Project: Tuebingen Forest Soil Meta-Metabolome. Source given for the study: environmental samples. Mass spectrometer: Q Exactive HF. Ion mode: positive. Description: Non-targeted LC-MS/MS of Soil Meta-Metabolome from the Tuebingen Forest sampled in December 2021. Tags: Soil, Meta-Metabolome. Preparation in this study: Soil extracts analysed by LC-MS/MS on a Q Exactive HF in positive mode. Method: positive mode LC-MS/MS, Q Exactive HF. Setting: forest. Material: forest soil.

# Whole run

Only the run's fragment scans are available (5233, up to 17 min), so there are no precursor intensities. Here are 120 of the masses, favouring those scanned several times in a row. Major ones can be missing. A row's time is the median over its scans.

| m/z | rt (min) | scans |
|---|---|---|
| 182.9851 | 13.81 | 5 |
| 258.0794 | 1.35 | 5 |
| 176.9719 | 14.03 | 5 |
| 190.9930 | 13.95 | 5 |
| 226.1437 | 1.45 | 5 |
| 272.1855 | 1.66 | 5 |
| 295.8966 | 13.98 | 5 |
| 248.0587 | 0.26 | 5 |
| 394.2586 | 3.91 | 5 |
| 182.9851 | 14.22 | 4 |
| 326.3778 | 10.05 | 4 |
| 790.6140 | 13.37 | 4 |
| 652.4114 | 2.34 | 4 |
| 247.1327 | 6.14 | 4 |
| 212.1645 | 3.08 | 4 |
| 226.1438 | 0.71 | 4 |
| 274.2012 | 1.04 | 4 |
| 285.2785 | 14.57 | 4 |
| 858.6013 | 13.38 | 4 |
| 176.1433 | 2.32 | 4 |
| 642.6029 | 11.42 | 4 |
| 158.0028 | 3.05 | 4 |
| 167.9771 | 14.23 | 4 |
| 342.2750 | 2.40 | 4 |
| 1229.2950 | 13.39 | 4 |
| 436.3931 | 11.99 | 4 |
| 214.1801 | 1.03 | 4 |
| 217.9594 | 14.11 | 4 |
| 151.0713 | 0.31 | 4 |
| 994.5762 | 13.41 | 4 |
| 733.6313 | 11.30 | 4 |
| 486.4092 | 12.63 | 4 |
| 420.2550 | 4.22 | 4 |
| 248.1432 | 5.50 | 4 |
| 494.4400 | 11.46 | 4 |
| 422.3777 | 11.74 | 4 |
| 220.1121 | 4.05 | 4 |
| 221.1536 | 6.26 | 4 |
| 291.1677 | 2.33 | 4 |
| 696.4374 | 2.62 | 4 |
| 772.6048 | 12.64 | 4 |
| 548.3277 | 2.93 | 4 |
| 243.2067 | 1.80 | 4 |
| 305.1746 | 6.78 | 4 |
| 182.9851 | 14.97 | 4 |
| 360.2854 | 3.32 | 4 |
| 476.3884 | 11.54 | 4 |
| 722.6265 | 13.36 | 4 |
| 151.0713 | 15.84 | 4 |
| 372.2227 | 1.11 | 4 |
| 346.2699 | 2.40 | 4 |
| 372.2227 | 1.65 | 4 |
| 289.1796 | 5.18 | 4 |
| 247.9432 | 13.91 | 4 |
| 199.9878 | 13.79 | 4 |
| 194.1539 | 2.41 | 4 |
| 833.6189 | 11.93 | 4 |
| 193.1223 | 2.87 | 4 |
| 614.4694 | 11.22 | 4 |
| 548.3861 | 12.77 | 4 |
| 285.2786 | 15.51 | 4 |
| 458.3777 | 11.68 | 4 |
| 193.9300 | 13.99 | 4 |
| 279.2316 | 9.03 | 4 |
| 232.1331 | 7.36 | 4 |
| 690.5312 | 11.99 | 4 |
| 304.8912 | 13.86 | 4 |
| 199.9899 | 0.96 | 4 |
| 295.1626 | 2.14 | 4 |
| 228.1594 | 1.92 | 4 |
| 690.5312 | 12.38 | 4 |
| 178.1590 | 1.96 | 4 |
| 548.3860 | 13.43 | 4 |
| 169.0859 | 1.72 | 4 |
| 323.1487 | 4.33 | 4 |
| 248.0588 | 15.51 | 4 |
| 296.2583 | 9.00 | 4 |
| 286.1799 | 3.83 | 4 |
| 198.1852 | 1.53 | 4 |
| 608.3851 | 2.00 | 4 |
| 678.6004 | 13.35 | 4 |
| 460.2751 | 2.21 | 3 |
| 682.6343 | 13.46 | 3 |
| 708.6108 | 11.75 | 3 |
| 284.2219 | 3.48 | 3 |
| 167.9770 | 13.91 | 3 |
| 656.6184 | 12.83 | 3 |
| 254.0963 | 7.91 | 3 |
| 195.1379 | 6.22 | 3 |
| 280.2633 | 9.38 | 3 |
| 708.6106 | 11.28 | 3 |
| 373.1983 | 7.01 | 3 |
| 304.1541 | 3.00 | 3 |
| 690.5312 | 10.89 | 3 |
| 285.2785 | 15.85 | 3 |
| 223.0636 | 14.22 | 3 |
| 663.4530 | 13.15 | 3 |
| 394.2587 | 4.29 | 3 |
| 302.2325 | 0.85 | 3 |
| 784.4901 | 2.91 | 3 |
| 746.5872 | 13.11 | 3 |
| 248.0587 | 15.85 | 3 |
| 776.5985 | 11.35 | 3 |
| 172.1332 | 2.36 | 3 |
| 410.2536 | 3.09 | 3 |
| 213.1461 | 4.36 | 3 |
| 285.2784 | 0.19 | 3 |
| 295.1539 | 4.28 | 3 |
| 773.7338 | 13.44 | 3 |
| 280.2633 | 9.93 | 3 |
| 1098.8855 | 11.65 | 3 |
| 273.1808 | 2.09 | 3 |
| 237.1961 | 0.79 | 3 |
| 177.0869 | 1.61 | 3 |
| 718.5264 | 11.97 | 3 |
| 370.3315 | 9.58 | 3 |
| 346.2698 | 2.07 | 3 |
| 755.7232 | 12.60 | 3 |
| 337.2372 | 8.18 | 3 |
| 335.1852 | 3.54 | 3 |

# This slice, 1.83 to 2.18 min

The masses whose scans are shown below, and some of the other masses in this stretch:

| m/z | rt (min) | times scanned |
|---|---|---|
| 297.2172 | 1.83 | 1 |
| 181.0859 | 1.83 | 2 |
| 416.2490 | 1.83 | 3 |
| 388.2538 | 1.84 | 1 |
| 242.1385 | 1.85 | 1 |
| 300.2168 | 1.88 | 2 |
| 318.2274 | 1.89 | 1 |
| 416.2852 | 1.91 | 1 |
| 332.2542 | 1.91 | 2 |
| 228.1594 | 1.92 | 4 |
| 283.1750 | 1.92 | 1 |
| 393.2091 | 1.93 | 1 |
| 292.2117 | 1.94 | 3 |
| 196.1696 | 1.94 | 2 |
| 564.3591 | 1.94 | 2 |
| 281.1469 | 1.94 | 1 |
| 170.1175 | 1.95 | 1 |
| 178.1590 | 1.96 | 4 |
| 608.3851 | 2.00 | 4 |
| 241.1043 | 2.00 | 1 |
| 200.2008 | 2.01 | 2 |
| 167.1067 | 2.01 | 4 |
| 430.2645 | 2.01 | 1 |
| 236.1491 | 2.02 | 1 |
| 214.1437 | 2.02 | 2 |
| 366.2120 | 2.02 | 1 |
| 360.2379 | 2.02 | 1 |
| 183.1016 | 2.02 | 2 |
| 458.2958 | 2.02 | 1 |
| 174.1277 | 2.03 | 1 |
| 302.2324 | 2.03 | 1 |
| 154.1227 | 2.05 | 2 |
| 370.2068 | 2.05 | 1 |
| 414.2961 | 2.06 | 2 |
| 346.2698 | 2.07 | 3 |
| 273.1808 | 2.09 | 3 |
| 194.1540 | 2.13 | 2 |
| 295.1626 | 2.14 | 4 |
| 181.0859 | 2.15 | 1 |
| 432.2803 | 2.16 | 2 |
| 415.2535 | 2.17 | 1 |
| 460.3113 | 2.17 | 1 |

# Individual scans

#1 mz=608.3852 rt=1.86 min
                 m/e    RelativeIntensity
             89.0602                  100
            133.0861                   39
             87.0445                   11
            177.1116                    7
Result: [M+NH4]+ of C26H54O14. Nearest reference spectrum HO-PEG13-OH, O(CCOCCO)CCOCCOCCOCCOCCOCCOCCOCCOCCOCCOCCO; the fit is partial, so an isomer is as likely.
Annotated peaks: 177.1116: C8H17O4+ | 89.0602: C4H9O2+ | 87.0445: C4H7O2+

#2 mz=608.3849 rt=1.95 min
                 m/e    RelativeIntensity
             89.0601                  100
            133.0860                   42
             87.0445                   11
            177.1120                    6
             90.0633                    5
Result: C26H54O14, [M+NH4]+: HO-PEG13-OH or an isomer (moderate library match). OCCOCCOCCOCCOCCOCCOCCOCCOCCOCCOCCOCCOCCO.
Annotated peaks: 177.1120: C8H17O4+ | 89.0601: C4H9O2+ | 87.0445: C4H7O2+

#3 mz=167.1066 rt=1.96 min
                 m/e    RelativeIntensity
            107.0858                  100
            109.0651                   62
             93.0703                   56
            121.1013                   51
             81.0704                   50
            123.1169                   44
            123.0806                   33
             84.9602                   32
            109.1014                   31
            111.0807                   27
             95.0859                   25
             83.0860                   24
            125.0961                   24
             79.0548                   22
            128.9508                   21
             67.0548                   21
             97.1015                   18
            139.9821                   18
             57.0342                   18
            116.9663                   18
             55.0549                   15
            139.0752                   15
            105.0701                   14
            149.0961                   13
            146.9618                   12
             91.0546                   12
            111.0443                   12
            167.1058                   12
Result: Ion formula C10H15O2+; adduct and structure open.
Annotated peaks: 167.1058: precursor | 149.0961: C10H13O+ (loss of H2O) | 139.0752: C8H11O2+ (loss of C2H4) | 125.0961: C8H13O+ (loss of C2H2O) | 123.1169: C9H15+ (loss of CO2) | 123.0806: C8H11O+ (loss of C2H4O) | 111.0807: C7H11O+ (loss of C3H4O) | 111.0443: C6H7O2+ (loss of C4H8) | 109.1014: C8H13+ (loss of C2H2O2) | 109.0651: C7H9O+ (loss of C3H6O) | 107.0858: C8H11+ (loss of C2H4O2) | 105.0701: C8H9+ (loss of C2H6O2) | 97.1015: C7H13+ (loss of C3H2O2) | 95.0859: C7H11+ (loss of C3H4O2) | 93.0703: C7H9+ (loss of C3H6O2) | 91.0546: C7H7+ (loss of C3H8O2) | 83.0860: C6H11+ (loss of C4H4O2) | 81.0704: C6H9+ (loss of C4H6O2) | 79.0548: C6H7+ (loss of C4H8O2) | 67.0548: C5H7+ (loss of C5H8O2) | 57.0342: C3H5O+ (loss of C7H10O) | 55.0549: C4H7+ (loss of C6H8O2)

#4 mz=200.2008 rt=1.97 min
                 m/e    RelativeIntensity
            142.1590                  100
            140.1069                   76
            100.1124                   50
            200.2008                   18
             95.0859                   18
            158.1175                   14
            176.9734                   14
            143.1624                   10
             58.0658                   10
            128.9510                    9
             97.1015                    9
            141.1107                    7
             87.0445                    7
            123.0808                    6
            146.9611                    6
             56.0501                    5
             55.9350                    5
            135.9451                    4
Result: Ion C12H26NO+, likely [M+H]+ of C12H25NO; structure open.
Annotated peaks: 200.2008: precursor | 142.1590: C9H20N+ (loss of C3H6O) | 100.1124: C6H14N+ (loss of C6H12O) | 97.1015: C7H13+ (loss of C5H13NO) | 95.0859: C7H11+ | 58.0658: C3H8N+ (loss of C9H18O) | 56.0501: C3H6N+ (loss of C9H20O)

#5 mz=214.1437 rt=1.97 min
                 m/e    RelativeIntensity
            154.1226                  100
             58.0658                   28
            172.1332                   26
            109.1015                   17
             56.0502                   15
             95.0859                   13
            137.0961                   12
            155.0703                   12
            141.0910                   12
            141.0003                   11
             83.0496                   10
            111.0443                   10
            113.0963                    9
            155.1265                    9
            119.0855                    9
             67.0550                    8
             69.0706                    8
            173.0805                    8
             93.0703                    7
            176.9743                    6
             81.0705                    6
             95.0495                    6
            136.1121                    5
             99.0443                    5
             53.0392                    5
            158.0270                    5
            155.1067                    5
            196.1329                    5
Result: Ion formula C11H20NO3+; adduct and structure open.
Annotated peaks: 196.1329: C11H18NO2+ (loss of H2O) | 172.1332: C9H18NO2+ (loss of C2H2O) | 155.1067: C9H15O2+ (loss of C2H5NO) | 155.0703: C8H11O3+ (loss of C3H9N) | 154.1226: C9H16NO+ (loss of C2H4O2) | 141.0910: C8H13O2+ (loss of C3H7NO) | 137.0961: C9H13O+ (loss of C2H7NO2) | 136.1121: C9H14N+ (loss of C2H6O3) | 119.0855: C9H11+ | 113.0963: C7H13O+ (loss of C4H7NO2) | 111.0443: C6H7O2+ (loss of C5H13NO) | 109.1015: C8H13+ (loss of C3H7NO3) | 99.0443: C5H7O2+ (loss of C6H13NO) | 95.0859: C7H11+ (loss of C4H9NO3) | 95.0495: C6H7O+ (loss of C5H13NO2) | 93.0703: C7H9+ (loss of C4H11NO3) | 83.0496: C5H7O+ (loss of C6H13NO2) | 81.0705: C6H9+ (loss of C5H11NO3) | 69.0706: C5H9+ (loss of C6H11NO3) | 67.0550: C5H7+ (loss of C6H13NO3) | 58.0658: C3H8N+ (loss of C8H12O3) | 56.0502: C3H6N+ (loss of C8H14O3) | 53.0392: C4H5+ (loss of C7H15NO3)

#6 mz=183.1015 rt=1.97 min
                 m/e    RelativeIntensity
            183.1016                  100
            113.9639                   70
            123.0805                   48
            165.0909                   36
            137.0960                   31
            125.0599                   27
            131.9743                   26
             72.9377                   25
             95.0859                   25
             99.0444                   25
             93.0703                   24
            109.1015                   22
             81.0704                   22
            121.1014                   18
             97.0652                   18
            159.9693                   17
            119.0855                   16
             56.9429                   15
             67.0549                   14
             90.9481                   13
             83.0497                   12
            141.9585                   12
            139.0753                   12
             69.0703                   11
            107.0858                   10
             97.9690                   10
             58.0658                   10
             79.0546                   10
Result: Ion C10H15O3+, likely [M+H]+ of C10H14O3; structure open.
Annotated peaks: 183.1016: precursor | 165.0909: C10H13O2+ (loss of H2O) | 139.0753: C8H11O2+ (loss of C2H4O) | 137.0960: C9H13O+ (loss of CH2O2) | 125.0599: C7H9O2+ (loss of C3H6O) | 123.0805: C8H11O+ (loss of C2H4O2) | 119.0855: C9H11+ (loss of CH2O2 + H2O) | 109.1015: C8H13+ (loss of C2H2O3) | 107.0858: C8H11+ (loss of C2H4O3) | 99.0444: C5H7O2+ (loss of C5H8O) | 97.0652: C6H9O+ (loss of C4H6O2) | 95.0859: C7H11+ (loss of C3H4O3) | 93.0703: C7H9+ (loss of C3H6O3) | 83.0497: C5H7O+ (loss of C5H8O2) | 81.0704: C6H9+ (loss of C4H6O3) | 79.0546: C6H7+ (loss of C4H8O3) | 69.0703: C5H9+ (loss of C5H6O3) | 67.0549: C5H7+ (loss of C5H8O3)

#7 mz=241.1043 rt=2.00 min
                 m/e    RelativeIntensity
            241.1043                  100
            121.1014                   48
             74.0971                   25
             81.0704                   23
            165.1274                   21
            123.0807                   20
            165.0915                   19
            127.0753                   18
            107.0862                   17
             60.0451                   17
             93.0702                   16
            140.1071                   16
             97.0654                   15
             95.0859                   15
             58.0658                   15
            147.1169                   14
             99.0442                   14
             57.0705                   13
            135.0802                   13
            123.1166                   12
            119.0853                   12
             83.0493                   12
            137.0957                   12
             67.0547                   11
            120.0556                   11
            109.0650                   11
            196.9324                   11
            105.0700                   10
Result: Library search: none. Formula: undetermined. Small ions: 127.0753 C7H11O2+, 120.0556 C6H6N3+, 105.0700 C8H9+, 99.0442 C5H7O2+, 97.0654 C6H9O+, 95.0859 C7H11+, 83.0493 C5H7O+, 81.0704 C6H9+, 67.0547 C5H7+.

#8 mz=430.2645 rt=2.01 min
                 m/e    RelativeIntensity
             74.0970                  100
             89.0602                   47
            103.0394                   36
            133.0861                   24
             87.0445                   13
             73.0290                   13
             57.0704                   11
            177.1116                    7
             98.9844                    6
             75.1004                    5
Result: Ion formula probably C18H40NO10+.
Annotated peaks: 177.1116: C8H17O4+ | 103.0394: C4H7O3+ | 89.0602: C4H9O2+ | 87.0445: C4H7O2+ | 73.0290: C3H5O2+ | 57.0704: C4H9+

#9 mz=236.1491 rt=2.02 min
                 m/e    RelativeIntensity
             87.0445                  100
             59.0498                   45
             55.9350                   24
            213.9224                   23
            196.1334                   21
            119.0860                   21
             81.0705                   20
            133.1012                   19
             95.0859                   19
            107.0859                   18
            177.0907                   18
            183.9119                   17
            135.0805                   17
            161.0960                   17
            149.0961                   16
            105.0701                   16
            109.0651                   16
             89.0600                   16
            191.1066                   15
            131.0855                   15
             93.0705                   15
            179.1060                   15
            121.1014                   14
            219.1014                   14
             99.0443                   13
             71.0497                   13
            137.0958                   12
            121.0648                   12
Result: Ion formula probably C10H22NO5+.
Annotated peaks: 137.0958: C9H13O+ | 135.0805: C9H11O+ | 121.0648: C8H9O+ | 119.0860: C9H11+ | 109.0651: C7H9O+ | 107.0859: C8H11+ | 105.0701: C8H9+ | 99.0443: C5H7O2+ | 95.0859: C7H11+ | 93.0705: C7H9+ | 89.0600: C4H9O2+ (loss of C6H13NO3) | 87.0445: C4H7O2+ (loss of C6H15NO3) | 81.0705: C6H9+ | 71.0497: C4H7O+ (loss of C6H15NO4) | 59.0498: C3H7O+ (loss of C7H15NO4)

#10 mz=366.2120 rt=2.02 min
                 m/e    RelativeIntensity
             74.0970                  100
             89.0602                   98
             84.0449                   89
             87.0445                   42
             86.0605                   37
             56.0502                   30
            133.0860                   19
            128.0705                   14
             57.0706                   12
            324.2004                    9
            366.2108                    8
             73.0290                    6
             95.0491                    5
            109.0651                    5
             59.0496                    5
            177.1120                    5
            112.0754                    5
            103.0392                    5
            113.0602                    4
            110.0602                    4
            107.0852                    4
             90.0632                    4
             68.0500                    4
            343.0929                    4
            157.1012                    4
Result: Ion formula probably C16H32NO8+.
Annotated peaks: 366.2108: precursor | 177.1120: C8H17O4+ (loss of C8H15NO4) | 157.1012: C12H13+ | 128.0705: C6H10NO2+ | 113.0602: C6H9O2+ | 112.0754: C6H10NO+ | 110.0602: C6H8NO+ | 109.0651: C7H9O+ | 107.0852: C8H11+ | 103.0392: C4H7O3+ | 95.0491: C6H7O+ | 89.0602: C4H9O2+ | 87.0445: C4H7O2+ | 86.0605: C4H8NO+ | 84.0449: C4H6NO+ | 74.0970: C4H12N+ | 73.0290: C3H5O2+ | 68.0500: C4H6N+ | 59.0496: C3H7O+ | 57.0706: C4H9+ | 56.0502: C3H6N+

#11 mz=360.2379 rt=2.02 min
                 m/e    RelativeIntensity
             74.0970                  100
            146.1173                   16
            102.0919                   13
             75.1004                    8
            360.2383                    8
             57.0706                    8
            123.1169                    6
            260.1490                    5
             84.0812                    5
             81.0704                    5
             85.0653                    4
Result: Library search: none. Formula candidates: C18H34NO6+ 0.75. If C18H34NO6+: peaks explained: 260.1490 C12H22NO5+, 146.1173 C7H16NO2+, 123.1169 C9H15+, 102.0919 C5H12NO+, 85.0653 C5H9O+, 84.0812 C5H10N+, 81.0704 C6H9+, 74.0970 C4H12N+, 57.0706 C4H9+.

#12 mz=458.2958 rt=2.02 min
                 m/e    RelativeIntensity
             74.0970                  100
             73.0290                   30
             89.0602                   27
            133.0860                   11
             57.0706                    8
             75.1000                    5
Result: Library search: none. Formula candidates: C20H44NO10+ 0.88. If C20H44NO10+: assigned ions: 89.0602 C4H9O2+, 73.0290 C3H5O2+, 57.0706 C4H9+.

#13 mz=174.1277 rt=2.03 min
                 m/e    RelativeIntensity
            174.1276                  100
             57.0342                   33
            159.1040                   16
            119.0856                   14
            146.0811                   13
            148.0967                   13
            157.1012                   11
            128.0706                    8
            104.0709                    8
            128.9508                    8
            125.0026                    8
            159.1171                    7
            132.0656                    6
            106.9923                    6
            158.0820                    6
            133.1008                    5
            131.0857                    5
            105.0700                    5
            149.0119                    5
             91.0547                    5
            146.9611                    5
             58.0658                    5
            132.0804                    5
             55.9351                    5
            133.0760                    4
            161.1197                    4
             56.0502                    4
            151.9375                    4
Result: Ion formula probably C12H16N+.

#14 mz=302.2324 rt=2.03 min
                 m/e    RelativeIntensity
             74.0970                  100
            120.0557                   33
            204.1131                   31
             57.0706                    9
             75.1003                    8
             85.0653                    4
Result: Ion formula probably C16H32NO4+.
Annotated peaks: 85.0653: C5H9O+ | 57.0706: C4H9+

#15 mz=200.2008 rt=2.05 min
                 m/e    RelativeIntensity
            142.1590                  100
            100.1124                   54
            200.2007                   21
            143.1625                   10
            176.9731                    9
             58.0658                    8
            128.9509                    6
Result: Ion C12H26NO+, likely [M+H]+ of C12H25NO; structure open.
Annotated peaks: 200.2007: precursor | 142.1590: C9H20N+ (loss of C3H6O) | 100.1124: C6H14N+ (loss of C6H12O) | 58.0658: C3H8N+ (loss of C9H18O)
Structure candidates for C12H25NO [M+H]+, most likely first: 4-(dibutylamino)butan-2-one, CCCCN(CCCC)CCC(C)=O 0.11 | not listed 0.89

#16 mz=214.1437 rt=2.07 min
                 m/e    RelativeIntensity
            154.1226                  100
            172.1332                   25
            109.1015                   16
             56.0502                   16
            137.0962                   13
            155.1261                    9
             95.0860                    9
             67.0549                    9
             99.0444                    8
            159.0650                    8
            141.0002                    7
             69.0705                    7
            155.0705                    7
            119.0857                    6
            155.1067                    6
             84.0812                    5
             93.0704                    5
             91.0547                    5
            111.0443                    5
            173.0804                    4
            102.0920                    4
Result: Ion formula C11H20NO3+; adduct and structure open.
Annotated peaks: 172.1332: C9H18NO2+ (loss of C2H2O) | 155.1067: C9H15O2+ (loss of C2H5NO) | 155.0705: C8H11O3+ (loss of C3H9N) | 154.1226: C9H16NO+ (loss of C2H4O2) | 137.0962: C9H13O+ (loss of C2H7NO2) | 119.0857: C9H11+ | 111.0443: C6H7O2+ (loss of C5H13NO) | 109.1015: C8H13+ (loss of C3H7NO3) | 102.0920: C5H12NO+ (loss of C6H8O2) | 99.0444: C5H7O2+ (loss of C6H13NO) | 95.0860: C7H11+ (loss of C4H9NO3) | 93.0704: C7H9+ (loss of C4H11NO3) | 91.0547: C7H7+ | 84.0812: C5H10N+ (loss of C6H10O3) | 69.0705: C5H9+ (loss of C6H11NO3) | 67.0549: C5H7+ (loss of C6H13NO3) | 56.0502: C3H6N+ (loss of C8H14O3)

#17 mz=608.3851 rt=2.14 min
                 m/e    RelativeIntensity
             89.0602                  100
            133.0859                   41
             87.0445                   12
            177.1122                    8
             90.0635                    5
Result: [M+NH4]+ of C26H54O14. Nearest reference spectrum HO-PEG13-OH, OCCOCCOCCOCCOCCOCCOCCOCCOCCOCCOCCOCCOCCO; the fit is partial, so an isomer is as likely.
Annotated peaks: 177.1122: C8H17O4+ | 89.0602: C4H9O2+ | 87.0445: C4H7O2+

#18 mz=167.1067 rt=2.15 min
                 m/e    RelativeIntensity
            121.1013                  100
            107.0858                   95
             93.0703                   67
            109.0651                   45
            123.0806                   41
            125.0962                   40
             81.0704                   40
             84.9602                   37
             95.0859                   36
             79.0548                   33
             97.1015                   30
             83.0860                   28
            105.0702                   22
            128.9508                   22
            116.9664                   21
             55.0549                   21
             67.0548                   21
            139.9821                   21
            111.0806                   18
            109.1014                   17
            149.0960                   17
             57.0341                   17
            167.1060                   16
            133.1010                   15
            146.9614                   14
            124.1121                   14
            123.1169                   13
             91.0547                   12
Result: Ion formula C10H15O2+; adduct and structure open.
Annotated peaks: 167.1060: precursor | 149.0960: C10H13O+ (loss of H2O) | 125.0962: C8H13O+ (loss of C2H2O) | 123.1169: C9H15+ (loss of CO2) | 123.0806: C8H11O+ (loss of C2H4O) | 111.0806: C7H11O+ (loss of C3H4O) | 109.1014: C8H13+ (loss of C2H2O2) | 109.0651: C7H9O+ (loss of C3H6O) | 107.0858: C8H11+ (loss of C2H4O2) | 105.0702: C8H9+ (loss of C2H6O2) | 97.1015: C7H13+ (loss of C3H2O2) | 95.0859: C7H11+ (loss of C3H4O2) | 93.0703: C7H9+ (loss of C3H6O2) | 91.0547: C7H7+ (loss of C3H8O2) | 83.0860: C6H11+ (loss of C4H4O2) | 81.0704: C6H9+ (loss of C4H6O2) | 79.0548: C6H7+ (loss of C4H8O2) | 67.0548: C5H7+ (loss of C5H8O2) | 57.0341: C3H5O+ (loss of C7H10O) | 55.0549: C4H7+ (loss of C6H8O2)

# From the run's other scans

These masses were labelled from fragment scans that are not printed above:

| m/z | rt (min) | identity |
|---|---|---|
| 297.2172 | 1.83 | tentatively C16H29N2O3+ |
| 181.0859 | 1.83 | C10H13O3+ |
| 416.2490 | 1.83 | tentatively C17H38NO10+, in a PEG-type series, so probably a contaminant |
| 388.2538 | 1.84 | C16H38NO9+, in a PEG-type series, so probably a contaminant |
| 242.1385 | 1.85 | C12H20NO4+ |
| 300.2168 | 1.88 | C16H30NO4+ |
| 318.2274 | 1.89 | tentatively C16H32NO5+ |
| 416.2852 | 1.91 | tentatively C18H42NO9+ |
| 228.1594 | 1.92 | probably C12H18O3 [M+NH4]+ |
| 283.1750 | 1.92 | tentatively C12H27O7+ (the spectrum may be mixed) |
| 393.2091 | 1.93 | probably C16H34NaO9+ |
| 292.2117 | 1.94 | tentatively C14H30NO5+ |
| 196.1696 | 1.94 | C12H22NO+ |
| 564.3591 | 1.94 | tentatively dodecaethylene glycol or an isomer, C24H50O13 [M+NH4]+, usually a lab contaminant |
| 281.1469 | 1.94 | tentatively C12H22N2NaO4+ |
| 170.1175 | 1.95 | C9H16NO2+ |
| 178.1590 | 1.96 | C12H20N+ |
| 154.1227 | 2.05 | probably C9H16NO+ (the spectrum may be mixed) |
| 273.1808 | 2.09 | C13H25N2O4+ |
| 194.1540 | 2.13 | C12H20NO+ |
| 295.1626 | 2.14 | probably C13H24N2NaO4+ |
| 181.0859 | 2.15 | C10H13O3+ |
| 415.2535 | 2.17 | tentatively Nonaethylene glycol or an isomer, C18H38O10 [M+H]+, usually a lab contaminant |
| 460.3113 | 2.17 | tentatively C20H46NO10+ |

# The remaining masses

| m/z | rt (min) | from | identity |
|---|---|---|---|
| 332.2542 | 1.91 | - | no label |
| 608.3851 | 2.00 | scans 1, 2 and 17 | tentatively HO-PEG13-OH or an isomer, C26H54O14 [M+NH4]+, usually a lab contaminant |
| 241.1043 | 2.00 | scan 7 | no label |
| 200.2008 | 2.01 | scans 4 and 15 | probably C12H25NO [M+H]+ |
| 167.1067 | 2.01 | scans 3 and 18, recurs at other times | C10H15O2+ (perhaps background, or a peak's tail) |
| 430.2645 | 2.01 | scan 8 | tentatively C18H40NO10+ |
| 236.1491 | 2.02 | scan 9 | tentatively C10H22NO5+ |
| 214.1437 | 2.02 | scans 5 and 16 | C11H20NO3+ |
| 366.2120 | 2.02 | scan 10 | tentatively C16H32NO8+ |
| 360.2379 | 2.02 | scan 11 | no label |
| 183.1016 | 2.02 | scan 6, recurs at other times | probably C10H14O3 [M+H]+ (perhaps background, or a peak's tail) |
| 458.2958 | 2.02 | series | probably an ethoxylated polymer, one of a series with steps of C2H4O |
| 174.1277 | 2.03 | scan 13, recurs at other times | tentatively C12H16N+ (perhaps background, or a peak's tail) |
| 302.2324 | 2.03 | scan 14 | tentatively C16H32NO4+ |
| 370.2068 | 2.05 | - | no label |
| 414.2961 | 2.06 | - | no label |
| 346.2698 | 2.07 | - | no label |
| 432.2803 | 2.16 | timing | probably [M+NH4]+ of the molecule that gives 415.2535 (tentatively Nonaethylene glycol or an isomer), usually a lab contaminant |

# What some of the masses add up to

- At 2.17 min, 2 masses probably come from one molecule, tentatively Nonaethylene glycol or an isomer (C18H38O10), usually a lab contaminant: 415.2535 [M+H]+ and 432.2803 [M+NH4]+.